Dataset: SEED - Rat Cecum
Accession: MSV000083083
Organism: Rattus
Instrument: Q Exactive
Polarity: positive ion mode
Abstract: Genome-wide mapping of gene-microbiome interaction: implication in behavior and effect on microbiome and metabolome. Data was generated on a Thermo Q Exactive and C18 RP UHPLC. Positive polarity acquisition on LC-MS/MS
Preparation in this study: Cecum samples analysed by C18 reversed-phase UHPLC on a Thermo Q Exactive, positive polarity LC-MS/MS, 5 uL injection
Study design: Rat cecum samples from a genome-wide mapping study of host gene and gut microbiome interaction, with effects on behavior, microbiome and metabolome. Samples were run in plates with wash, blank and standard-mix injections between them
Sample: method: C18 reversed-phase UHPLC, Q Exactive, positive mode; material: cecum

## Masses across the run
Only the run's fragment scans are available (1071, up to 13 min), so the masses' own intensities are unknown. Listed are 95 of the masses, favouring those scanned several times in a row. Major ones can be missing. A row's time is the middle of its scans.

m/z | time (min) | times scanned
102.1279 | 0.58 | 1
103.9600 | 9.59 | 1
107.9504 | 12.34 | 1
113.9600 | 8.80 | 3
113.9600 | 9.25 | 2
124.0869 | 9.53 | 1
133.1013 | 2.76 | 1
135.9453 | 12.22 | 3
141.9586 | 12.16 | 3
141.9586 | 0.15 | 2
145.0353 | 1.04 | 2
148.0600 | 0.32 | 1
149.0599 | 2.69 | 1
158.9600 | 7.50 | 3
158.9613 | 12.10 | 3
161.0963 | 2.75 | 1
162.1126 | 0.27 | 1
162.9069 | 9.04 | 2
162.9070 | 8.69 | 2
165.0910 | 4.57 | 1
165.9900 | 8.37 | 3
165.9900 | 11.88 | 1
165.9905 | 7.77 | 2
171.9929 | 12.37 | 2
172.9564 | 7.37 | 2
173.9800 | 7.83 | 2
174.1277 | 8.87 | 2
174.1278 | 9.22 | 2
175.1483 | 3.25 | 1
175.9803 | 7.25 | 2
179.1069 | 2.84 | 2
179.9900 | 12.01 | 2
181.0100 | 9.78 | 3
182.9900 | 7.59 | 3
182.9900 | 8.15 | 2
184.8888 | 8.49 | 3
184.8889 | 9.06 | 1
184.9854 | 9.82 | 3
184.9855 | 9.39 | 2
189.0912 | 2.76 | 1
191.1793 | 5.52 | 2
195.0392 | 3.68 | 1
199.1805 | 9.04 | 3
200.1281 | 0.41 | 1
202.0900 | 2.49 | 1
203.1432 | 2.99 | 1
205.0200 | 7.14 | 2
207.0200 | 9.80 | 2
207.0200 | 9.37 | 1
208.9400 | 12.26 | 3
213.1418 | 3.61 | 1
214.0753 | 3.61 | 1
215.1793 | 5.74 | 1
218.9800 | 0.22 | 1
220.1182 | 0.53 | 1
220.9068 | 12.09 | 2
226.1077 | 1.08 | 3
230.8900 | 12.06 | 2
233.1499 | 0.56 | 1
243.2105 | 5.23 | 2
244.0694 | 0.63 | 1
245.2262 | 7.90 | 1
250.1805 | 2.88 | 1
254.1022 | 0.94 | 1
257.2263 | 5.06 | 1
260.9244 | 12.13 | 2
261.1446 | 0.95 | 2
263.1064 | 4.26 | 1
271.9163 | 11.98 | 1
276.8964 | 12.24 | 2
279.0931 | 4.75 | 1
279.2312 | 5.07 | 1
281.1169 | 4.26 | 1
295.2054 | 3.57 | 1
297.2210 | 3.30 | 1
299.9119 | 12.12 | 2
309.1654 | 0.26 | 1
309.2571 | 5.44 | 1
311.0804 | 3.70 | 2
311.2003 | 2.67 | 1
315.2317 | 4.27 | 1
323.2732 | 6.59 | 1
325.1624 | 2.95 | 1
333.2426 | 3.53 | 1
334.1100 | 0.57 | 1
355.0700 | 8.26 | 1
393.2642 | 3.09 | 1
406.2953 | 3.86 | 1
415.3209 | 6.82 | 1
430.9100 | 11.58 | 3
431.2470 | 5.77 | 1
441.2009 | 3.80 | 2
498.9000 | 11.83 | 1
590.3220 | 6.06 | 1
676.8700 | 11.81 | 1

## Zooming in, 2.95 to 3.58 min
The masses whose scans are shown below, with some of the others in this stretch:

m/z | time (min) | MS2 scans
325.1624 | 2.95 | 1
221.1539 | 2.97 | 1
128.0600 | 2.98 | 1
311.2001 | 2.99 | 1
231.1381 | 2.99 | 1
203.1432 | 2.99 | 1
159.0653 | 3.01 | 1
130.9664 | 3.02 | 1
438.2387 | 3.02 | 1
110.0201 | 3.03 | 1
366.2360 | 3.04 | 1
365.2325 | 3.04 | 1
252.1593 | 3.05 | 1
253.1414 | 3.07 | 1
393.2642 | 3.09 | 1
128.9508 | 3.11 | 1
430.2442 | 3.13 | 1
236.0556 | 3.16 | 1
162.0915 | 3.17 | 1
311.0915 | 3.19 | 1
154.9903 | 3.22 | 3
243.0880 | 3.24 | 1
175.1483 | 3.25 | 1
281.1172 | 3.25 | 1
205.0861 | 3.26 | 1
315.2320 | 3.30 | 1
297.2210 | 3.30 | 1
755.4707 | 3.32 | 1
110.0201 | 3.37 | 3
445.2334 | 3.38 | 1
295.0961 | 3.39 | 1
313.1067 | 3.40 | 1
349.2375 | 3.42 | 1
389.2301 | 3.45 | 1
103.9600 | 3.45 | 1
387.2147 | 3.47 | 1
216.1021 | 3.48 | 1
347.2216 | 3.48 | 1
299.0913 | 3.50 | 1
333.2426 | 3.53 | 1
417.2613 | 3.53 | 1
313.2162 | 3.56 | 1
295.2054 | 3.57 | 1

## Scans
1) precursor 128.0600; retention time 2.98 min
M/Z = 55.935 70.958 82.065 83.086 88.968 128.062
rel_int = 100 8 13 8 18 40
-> Small ions: 82.065 C5H8N+.

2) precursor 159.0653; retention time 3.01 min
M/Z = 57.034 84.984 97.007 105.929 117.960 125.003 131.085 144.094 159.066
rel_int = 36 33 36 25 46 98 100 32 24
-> Ion formula probably C7H11O4+. A better scan would help confirm this.

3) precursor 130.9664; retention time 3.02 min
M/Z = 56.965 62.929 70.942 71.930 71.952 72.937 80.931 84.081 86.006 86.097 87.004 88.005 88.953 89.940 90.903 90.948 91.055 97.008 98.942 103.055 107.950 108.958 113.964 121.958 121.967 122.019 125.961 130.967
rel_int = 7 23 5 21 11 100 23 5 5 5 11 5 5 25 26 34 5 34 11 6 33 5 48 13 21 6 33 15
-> Reads as inorganic or metal-containing ion. (p = 0.80)

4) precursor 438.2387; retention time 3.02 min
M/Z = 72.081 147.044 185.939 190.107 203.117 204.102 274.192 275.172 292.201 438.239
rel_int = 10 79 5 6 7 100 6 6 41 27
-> Fragment formulas: 204.102 C12H14NO2+, 147.044 C9H7O2+. Tentatively Dicoumaroyl Spermidine, O=C(C=Cc1ccc(O)cc1)NCCCCNCCCNC(=O)C=Cc1ccc(O)cc1 (C25H31N3O4, [M+H]+). (p = 0.52).
Structure candidates for C25H31N3O4 [M+H]+, most likely first: Dicoumaroyl Spermidine, O=C(C=Cc1ccc(O)cc1)NCCCCNCCCNC(=O)C=Cc1ccc(O)cc1 (52%); O=C1CC(c2ccc(O)cc2)NCCCN(C(=O)C=Cc2ccc(O)cc2)CCCCN1 (9%); O=C1CC(c2ccc(O)cc2)NCCCCN(C(=O)C=Cc2ccc(O)cc2)CCCN1 (in silico) (3%); none of these (36%)

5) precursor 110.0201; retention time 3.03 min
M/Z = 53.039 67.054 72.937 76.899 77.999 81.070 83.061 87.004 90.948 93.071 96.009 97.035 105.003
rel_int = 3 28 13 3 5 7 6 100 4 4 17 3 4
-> Reads as inorganic or metal-containing ion. A better scan would help confirm this. (p = 0.90)

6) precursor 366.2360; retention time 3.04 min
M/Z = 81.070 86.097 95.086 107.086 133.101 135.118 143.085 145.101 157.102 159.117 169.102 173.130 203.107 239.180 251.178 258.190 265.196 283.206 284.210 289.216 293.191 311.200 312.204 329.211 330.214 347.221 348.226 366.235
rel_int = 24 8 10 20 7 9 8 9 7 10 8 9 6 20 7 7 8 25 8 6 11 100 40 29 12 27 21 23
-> Mass differences fit H2O to 348.226. The ion is C17H33N3NaO4+. A better scan would help confirm this.

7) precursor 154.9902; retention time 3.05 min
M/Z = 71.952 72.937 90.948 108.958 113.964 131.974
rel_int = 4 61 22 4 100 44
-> Reads as inorganic or metal-containing ion. (p = 0.80)

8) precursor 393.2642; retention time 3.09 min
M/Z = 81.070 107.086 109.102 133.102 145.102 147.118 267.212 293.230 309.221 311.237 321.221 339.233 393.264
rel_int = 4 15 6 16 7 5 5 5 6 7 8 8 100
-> Mass differences fit 3 H2O to 339.233. Peaks explained: 321.221 C23H29O+, 133.102 C10H13+, 107.086 C8H11+. Ion formula probably C23H37O5+. (p = 0.76).
Structure candidates for C23H36O5 [M+H]+, most likely first: CC(CCC(=O)O)C1CCC2C3CCC4CC(O)CCC4(C)C3C(=O)C(O)C12 (14%); 20,22-dihydrodigoxigenin, CC12CCC(O)CC1CCC1C2CC(O)C2(C)C(C3COC(=O)C3)CCC12O (7%); CC(CCC(=O)O)C1CCC2C(C=O)C(C3(C)CCC(O)CC3=O)CCC12C (5%); none of these (74%)

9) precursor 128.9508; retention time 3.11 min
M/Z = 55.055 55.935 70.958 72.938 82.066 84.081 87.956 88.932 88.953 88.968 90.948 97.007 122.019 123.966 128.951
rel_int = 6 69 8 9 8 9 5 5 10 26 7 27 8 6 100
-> Reads as inorganic or metal-containing ion. (p = 0.80)

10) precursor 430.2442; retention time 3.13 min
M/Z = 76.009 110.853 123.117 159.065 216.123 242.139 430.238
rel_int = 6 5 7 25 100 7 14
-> Peaks explained: 216.123 C10H18NO4+, 159.065 C7H11O4+, 123.117 C9H15+. [M+H]+ of C21H35NO8, probably COC(=O)CCC(=O)OCCN1C(C)(C)CC(OC(=O)CCC(=O)OC)CC1(C)C. (p = 0.76).
Structure candidates for C21H35NO8 [M+H]+, most likely first: COC(=O)CCC(=O)OCCN1C(C)(C)CC(OC(=O)CCC(=O)OC)CC1(C)C (76%); none of these (24%)

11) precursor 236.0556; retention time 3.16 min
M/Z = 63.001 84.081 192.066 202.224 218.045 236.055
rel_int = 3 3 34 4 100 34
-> Assigned ions: 218.045 C11H8NO4+, 192.066 C10H10NO3+. Ion C11H10NO5+, likely [M+H]+ of C11H9NO5; structure open. (p = 0.87)

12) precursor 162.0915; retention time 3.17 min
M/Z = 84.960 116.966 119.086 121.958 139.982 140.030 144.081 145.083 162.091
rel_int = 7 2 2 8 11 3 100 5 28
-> Mass differences fit H2O to 144.081. [M+H]+ of C10H11NO, probably Indole-3-ethanol, OCCc1c[nH]c2ccccc12. (p = 0.73). Likely class: Indoles and derivatives.
Structure candidates for C10H11NO [M+H]+, most likely first: Indole-3-ethanol, OCCc1c[nH]c2ccccc12 (73%); none of these (27%)

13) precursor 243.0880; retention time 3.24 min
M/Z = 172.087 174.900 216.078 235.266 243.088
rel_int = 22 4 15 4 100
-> Mass differences fit HCN to 216.078. Peaks explained: 216.078 C11H10N3O2+, 172.087 C10H10N3+. Tentatively lumichrome, Cc1cc2nc3[nH]c(=O)[nH]c(=O)c3nc2cc1C (C12H10N4O2, [M+H]+). (p = 0.66). Likely class: Pteridines and derivatives.
Structure candidates for C12H10N4O2 [M+H]+, most likely first: lumichrome, Cc1cc2nc3[nH]c(=O)[nH]c(=O)c3nc2cc1C (66%); 6,9-dimethyl-1H-benzo[g]pteridine-2,4-dione, Cc1ccc(C)c2nc3c(=O)[nH]c(=O)[nH]c3nc12 (4%); none of these (30%)

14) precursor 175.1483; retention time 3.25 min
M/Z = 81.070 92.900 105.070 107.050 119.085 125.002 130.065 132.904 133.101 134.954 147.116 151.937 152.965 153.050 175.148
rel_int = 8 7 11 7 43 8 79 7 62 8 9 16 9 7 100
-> Mass differences fit C2H4 to 147.116, C3H6 to 133.101, C4H8 to 119.085. The ion is C13H19+. A better scan would help confirm this. (p = 0.98)

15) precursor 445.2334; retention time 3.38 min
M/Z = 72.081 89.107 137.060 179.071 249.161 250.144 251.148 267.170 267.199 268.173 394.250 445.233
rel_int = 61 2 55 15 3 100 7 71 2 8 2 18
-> Fragment formulas: 267.170 C14H23N2O3+, 250.144 C14H20NO3+, 137.060 C8H9O2+, 72.081 C4H10N+. Tentatively JBIR-94, COc1cc(CCC(=O)NCCCCNC(=O)CCc2ccc(O)c(OC)c2)ccc1O (C24H32N2O6, [M+H]+). (p = 0.70). Likely class: Phenols.
Structure candidates for C24H32N2O6 [M+H]+, most likely first: JBIR-94, COc1cc(CCC(=O)NCCCCNC(=O)CCc2ccc(O)c(OC)c2)ccc1O (70%); none of these (30%)

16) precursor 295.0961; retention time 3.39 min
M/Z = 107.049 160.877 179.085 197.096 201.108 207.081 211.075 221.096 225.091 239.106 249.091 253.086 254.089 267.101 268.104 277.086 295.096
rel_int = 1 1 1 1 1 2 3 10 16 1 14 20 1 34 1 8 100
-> Assigned ions: 267.101 C17H15O3+, 253.086 C16H13O3+, 225.091 C15H13O2+. The ion is C18H15O4+. (p = 1.00)

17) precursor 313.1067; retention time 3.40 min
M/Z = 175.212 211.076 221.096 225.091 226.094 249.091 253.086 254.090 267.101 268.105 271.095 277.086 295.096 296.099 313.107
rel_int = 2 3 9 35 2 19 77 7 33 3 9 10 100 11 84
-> Peaks explained: 295.096 C18H15O4+, 277.086 C18H13O3+, 267.101 C17H15O3+, 253.086 C16H13O3+, 249.091 C17H13O2+, 225.091 C15H13O2+. Ion C18H17O5+, likely [M+H]+ of C18H16O5; structure open. (p = 0.90)

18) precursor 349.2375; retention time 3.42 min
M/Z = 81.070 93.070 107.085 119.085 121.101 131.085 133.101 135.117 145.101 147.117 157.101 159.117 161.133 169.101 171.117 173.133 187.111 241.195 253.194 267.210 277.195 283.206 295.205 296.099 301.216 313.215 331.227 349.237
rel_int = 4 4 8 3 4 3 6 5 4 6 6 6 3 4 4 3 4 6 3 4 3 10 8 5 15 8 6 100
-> Mass differences fit H2O to 331.227, 3 H2O to 295.205. Assigned product ions: 301.216 C20H29O2+, 295.205 C21H27O+, 283.206 C20H27O+. Tentatively Alfadolone, CC12CC(=O)C3C(CCC4CC(O)CCC43C)C1CCC2C(=O)CO (C21H32O4, [M+H]+). (p = 0.61). Likely class: Steroids and steroid derivatives.
Structure candidates for C21H32O4 [M+H]+, most likely first: Alfadolone, CC12CC(=O)C3C(CCC4CC(O)CCC43C)C1CCC2C(=O)CO (61%); CC(=O)C1(O)CCC2C3CCC4CC(O)CCC4(C)C3C(=O)CC21C (7%); CC12CCCCC1CCC1C2C2CC3(C(O)O2)C(C(=O)CO)CCC13 (5%); CC12CCC(O)CC1CCC1C2C(=O)CC2(C)C1CCC(=O)C2(C)O (4%); none of these (23%)

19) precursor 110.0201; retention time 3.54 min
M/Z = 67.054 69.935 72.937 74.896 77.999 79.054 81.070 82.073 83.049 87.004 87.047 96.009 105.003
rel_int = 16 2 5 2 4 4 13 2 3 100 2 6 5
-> Reads as inorganic or metal-containing ion. A better scan would help confirm this. (p = 0.90)

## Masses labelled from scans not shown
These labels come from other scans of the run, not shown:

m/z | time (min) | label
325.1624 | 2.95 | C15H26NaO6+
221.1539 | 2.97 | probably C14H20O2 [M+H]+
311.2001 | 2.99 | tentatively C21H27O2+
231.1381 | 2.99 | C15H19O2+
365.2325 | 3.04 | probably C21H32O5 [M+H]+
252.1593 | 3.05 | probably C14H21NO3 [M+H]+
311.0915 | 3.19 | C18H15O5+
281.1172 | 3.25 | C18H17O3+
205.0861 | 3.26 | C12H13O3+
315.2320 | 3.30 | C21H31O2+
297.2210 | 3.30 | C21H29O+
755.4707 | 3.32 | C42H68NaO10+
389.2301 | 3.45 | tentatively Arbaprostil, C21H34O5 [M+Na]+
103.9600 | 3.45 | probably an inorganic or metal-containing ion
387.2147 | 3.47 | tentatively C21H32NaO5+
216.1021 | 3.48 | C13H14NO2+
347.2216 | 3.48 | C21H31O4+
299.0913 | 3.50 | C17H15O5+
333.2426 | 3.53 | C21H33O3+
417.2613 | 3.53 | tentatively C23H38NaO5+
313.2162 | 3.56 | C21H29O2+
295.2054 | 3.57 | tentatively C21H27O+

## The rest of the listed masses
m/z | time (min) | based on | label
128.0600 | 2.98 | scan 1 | unknown
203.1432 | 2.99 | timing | probably [M+H-H2O]+ of the molecule that gives 221.1539 (C14H20O2)
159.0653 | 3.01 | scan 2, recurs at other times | tentatively C7H11O4+ (perhaps background, or a peak's tail)
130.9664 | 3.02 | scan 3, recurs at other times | probably an inorganic or metal-containing ion (perhaps background, or a peak's tail)
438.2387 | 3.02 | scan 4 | tentatively Dicoumaroyl Spermidine, C25H31N3O4 [M+H]+
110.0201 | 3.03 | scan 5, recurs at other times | probably an inorganic or metal-containing ion (perhaps background, or a peak's tail)
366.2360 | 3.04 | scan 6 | probably C17H33N3NaO4+
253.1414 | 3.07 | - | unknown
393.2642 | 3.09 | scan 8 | tentatively C23H37O5+
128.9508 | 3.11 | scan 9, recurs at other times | probably an inorganic or metal-containing ion (perhaps background, or a peak's tail)
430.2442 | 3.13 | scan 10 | likely COC(=O)CCC(=O)OCCN1C(C)(C)CC(OC(=O)CCC(=O)OC)CC1(C)C, C21H35NO8 [M+H]+, usually a lab contaminant
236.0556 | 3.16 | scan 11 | probably C11H9NO5 [M+H]+
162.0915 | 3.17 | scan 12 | likely Indole-3-ethanol, C10H11NO [M+H]+
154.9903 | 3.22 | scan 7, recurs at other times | probably an inorganic or metal-containing ion (perhaps background, or a peak's tail)
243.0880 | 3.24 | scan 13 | tentatively lumichrome, C12H10N4O2 [M+H]+
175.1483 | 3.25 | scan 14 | probably C13H19+
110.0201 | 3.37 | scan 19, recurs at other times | probably an inorganic or metal-containing ion (perhaps background, or a peak's tail)
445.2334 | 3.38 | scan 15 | tentatively JBIR-94, C24H32N2O6 [M+H]+
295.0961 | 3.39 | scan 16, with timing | probably [M+H-H2O]+ of the molecule that gives 313.1067 (C18H16O5)
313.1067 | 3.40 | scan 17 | probably C18H16O5 [M+H]+
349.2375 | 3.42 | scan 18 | tentatively Alfadolone, C21H32O4 [M+H]+

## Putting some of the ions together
- At 2.97 min, 2 masses probably come from one molecule, C14H20O2: 221.1539 [M+H]+ and 203.1432 [M+H-H2O]+.
- At 3.40 min, 2 masses probably come from one molecule, C18H16O5: 313.1067 [M+H]+ and 295.0961 [M+H-H2O]+.